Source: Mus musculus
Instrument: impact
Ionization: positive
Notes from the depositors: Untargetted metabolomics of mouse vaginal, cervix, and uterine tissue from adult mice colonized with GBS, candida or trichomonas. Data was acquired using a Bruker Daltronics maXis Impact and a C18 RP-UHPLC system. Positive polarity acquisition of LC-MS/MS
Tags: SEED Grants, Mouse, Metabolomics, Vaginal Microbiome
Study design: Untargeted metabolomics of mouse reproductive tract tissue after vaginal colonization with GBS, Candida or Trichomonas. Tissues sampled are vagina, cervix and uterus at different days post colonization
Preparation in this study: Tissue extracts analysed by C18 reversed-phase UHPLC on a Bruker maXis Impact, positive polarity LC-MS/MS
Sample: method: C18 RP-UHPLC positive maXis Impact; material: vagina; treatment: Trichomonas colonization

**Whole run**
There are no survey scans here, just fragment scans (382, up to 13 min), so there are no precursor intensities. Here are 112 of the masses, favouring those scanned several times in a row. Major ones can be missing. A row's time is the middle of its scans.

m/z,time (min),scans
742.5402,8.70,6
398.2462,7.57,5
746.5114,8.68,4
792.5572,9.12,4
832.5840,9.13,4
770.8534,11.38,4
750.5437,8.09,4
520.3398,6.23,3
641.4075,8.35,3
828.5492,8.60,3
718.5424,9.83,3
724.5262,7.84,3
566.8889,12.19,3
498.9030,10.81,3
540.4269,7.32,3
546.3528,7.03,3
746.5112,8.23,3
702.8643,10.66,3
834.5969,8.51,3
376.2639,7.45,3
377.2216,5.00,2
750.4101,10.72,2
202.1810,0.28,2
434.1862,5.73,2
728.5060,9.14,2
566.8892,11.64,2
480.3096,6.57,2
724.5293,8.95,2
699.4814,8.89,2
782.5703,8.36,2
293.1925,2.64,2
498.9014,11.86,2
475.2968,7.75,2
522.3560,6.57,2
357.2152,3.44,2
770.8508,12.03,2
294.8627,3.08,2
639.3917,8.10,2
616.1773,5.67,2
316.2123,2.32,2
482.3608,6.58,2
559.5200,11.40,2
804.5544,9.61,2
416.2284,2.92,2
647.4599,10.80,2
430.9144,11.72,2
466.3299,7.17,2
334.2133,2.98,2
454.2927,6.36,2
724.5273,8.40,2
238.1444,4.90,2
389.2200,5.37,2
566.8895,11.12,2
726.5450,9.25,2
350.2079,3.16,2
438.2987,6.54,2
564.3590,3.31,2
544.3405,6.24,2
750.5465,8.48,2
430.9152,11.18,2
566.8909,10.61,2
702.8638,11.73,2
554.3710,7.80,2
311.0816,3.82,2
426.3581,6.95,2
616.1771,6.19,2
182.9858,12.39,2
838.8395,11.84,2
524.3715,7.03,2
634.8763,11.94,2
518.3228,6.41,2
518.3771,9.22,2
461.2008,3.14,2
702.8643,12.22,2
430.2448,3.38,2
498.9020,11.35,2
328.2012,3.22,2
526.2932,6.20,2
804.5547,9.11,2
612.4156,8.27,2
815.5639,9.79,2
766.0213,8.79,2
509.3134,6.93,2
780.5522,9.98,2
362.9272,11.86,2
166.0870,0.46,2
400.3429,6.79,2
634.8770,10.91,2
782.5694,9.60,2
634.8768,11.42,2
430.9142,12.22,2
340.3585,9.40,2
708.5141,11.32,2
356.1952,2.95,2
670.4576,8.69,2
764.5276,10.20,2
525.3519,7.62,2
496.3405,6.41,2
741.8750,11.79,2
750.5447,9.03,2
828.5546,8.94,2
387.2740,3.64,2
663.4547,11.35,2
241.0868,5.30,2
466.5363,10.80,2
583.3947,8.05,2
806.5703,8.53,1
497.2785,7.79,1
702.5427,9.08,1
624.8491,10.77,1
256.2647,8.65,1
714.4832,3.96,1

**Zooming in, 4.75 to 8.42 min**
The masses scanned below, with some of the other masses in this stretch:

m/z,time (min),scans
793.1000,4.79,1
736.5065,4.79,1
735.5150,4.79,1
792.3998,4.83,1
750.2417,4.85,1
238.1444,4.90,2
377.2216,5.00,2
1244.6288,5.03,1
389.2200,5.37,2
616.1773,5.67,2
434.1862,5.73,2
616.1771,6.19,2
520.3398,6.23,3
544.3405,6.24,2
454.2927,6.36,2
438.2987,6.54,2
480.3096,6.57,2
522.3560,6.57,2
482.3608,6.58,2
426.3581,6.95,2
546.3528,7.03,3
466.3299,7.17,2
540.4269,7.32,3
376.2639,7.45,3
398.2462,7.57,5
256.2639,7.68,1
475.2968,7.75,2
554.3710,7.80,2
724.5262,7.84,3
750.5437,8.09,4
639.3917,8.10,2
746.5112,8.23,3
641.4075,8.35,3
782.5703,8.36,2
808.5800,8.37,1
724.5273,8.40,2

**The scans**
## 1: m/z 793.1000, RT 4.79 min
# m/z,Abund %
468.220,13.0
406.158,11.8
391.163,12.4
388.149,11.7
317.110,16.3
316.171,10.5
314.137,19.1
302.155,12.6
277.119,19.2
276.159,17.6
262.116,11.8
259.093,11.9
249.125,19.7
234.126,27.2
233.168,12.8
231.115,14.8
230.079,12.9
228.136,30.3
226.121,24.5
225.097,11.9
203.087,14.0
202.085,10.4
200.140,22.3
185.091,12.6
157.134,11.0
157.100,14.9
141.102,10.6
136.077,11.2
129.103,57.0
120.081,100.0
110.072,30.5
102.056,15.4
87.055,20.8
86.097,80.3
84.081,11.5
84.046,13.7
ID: Fragments with one fitting formula: 120.081 C8H10N+, 102.056 C4H8NO2+, 87.055 C3H7N2O+, 86.097 C5H12N+, 84.046 C4H6NO+. No confident formula. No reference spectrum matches.

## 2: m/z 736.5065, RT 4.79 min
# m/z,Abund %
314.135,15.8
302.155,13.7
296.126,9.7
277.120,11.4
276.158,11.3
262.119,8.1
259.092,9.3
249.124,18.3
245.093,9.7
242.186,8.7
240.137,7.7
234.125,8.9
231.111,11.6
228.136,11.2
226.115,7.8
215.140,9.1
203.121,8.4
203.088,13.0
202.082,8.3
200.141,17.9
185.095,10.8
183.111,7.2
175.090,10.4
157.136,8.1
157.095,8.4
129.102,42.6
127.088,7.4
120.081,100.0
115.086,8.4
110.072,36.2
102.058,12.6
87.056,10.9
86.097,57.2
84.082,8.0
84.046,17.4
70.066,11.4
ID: Fragments with one fitting formula: 120.081 C8H10N+, 87.056 C3H7N2O+, 86.097 C5H12N+, 84.046 C4H6NO+, 70.066 C4H8N+. No confident formula. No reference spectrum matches.

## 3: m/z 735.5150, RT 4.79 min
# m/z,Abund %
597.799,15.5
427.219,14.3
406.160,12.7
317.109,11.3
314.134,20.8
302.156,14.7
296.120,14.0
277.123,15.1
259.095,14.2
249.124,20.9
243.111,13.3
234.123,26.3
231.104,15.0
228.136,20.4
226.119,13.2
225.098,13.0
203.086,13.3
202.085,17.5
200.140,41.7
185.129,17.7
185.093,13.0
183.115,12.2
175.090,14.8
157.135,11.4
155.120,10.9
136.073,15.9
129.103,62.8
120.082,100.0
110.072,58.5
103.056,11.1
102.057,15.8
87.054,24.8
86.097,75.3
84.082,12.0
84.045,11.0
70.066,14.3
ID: Fragments with one fitting formula: 157.135 C8H17N2O+, 120.082 C8H10N+, 86.097 C5H12N+, 84.082 C5H10N+, 70.066 C4H8N+. No confident formula. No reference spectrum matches.

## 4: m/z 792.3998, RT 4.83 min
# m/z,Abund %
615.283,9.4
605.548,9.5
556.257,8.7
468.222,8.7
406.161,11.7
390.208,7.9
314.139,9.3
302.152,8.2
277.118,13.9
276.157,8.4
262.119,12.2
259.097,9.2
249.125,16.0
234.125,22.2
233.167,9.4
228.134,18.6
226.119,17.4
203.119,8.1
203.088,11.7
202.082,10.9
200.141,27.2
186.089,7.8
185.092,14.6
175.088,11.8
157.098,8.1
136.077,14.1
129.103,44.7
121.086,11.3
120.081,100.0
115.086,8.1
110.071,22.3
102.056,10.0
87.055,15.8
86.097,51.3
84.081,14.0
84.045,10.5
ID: Fragments with one fitting formula: 136.077 C8H10NO+, 129.103 C6H13N2O+, 120.081 C8H10N+, 87.055 C3H7N2O+, 86.097 C5H12N+. No confident formula. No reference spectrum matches.

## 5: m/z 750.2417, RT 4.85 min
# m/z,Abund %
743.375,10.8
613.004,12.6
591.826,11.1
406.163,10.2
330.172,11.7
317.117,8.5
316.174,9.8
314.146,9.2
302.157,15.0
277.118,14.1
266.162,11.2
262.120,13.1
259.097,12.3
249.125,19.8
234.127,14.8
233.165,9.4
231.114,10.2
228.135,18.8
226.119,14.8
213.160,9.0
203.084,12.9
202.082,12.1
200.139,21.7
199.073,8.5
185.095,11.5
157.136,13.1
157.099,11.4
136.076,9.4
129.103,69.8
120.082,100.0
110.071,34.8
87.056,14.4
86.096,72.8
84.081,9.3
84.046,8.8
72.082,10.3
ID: Fragments with one fitting formula: 120.082 C8H10N+, 110.071 C5H8N3+, 87.056 C3H7N2O+, 86.096 C5H12N+, 72.082 C4H10N+. No confident formula. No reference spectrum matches.

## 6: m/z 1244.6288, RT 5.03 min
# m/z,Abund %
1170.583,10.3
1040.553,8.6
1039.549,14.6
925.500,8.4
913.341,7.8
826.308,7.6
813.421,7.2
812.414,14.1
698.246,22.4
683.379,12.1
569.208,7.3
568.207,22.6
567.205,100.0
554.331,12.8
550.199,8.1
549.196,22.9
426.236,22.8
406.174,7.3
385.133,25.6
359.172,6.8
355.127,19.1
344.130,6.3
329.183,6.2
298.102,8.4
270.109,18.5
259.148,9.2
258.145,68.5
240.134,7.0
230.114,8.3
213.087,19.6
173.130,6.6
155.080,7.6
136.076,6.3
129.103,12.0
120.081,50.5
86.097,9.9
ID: Fragments with one fitting formula: 120.081 C8H10N+, 86.097 C5H12N+. No confident formula. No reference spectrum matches.

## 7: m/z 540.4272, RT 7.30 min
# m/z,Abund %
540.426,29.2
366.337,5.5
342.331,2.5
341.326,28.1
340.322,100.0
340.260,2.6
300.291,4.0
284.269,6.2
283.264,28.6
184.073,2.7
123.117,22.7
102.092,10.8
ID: Fragments: 340.322 C21H42NO2+, 283.264 C18H35O2+, 123.117 C9H15+. Likely formula C31H57NO6 ([M+H]+, ion C31H58NO6+). Class: Fatty Acyls.
Candidates for C31H57NO6 [M+H]+, with the chance of each:
- CCCCCCCCCCCCCCCC(=O)OCCN1C(C)(C)CC(OC(=O)CCC(=O)O)CC1(C)C (in silico): 0.23
- not listed: 0.77

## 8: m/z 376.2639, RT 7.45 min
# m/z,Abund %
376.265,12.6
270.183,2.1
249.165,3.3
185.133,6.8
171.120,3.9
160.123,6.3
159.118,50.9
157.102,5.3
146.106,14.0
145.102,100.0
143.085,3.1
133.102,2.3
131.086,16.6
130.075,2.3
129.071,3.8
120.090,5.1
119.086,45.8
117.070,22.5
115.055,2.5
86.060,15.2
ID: Assigned product ions: 159.118 C12H15+, 145.102 C11H13+, 119.086 C9H11+, 117.070 C9H9+. Likely formula C26H33NO ([M+H]+, ion C26H34NO+).

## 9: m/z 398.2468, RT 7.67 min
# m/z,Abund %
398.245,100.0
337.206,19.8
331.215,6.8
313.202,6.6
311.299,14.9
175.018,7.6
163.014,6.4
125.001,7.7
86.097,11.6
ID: The ion is C26H33NNaO+. Another ion of the same compound would help confirm this.

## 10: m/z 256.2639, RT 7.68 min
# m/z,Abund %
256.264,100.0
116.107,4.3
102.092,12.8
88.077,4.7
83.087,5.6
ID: Assigned product ions: 116.107 C6H14NO+, 102.092 C5H12NO+, 88.077 C4H10NO+. [M+H]+ of C16H33NO; a weak lead is Palmitamide, CCCCCCCCCCCCCCCC(N)=O or something close to it. Class: Fatty Acyls.
Candidates for C16H33NO [M+H]+, with the chance of each:
- Palmitamide, CCCCCCCCCCCCCCCC(N)=O: 0.43
- not listed: 0.57

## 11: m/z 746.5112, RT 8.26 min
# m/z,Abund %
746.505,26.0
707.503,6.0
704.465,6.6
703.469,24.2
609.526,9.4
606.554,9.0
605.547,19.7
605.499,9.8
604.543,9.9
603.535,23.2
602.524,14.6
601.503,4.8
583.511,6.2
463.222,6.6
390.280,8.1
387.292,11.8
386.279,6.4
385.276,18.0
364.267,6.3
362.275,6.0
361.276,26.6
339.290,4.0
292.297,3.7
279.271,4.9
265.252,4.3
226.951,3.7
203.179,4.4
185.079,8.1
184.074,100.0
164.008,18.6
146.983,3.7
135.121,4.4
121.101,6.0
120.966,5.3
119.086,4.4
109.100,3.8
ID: Assigned product ions: 703.469 C39H69NaO7P+, 361.276 C23H37O3+, 164.008 C2H8NNaO4P+. Tentative composition C41H74NNaO7P+.

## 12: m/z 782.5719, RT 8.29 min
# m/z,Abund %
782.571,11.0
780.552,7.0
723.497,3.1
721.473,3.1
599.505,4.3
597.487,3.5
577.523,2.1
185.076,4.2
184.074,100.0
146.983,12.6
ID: Assigned product ions: 599.505 C39H67O4+, 184.074 C5H15NO4P+. Tentative composition C44H81NO8P+. Class: Glycerophospholipids.

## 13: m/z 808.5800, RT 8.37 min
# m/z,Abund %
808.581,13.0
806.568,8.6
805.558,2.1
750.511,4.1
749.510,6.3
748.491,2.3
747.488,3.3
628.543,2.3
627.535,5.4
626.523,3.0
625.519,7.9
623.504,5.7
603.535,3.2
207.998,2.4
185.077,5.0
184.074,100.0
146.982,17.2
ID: A weak lead: PC 38:6, C46H80NO8P, [M+H]+. The selected precursor is its M+2 isotope peak.

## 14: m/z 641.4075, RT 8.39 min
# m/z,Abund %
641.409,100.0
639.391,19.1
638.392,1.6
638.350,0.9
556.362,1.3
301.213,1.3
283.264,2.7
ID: Tentative composition C36H58NaO8+. A better scan would help confirm this.

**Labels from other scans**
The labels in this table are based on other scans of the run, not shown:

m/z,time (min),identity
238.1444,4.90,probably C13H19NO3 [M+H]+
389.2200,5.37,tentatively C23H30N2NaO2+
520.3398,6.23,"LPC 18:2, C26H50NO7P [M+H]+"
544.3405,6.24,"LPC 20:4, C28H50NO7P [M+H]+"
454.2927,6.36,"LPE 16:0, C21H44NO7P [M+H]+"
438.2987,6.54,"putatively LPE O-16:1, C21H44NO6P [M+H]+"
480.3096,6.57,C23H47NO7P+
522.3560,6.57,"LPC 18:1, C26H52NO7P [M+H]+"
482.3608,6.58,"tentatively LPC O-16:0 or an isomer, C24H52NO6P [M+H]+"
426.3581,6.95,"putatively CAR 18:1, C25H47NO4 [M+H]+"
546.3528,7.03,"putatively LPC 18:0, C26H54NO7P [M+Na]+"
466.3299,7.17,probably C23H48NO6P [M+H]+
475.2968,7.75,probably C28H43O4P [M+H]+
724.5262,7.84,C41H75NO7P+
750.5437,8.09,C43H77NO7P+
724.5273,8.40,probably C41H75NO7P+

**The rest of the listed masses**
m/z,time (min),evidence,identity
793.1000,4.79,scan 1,unknown
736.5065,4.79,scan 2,unknown
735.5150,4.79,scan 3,unknown
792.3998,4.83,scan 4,unknown
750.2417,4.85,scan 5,unknown
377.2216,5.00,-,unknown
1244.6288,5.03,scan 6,unknown
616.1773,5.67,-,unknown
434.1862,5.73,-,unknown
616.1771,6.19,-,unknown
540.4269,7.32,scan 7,probably C31H57NO6 [M+H]+
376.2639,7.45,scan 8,probably C26H33NO [M+H]+
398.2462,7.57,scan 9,probably C26H33NNaO+
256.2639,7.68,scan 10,"tentatively Palmitamide or an isomer, C16H33NO [M+H]+, usually a lab contaminant"
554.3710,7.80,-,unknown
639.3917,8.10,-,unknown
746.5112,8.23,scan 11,tentatively C41H74NNaO7P+
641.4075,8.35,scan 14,tentatively C36H58NaO8+
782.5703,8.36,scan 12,tentatively C44H81NO8P+
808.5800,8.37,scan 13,perhaps an isotope peak of C46H81NO8P+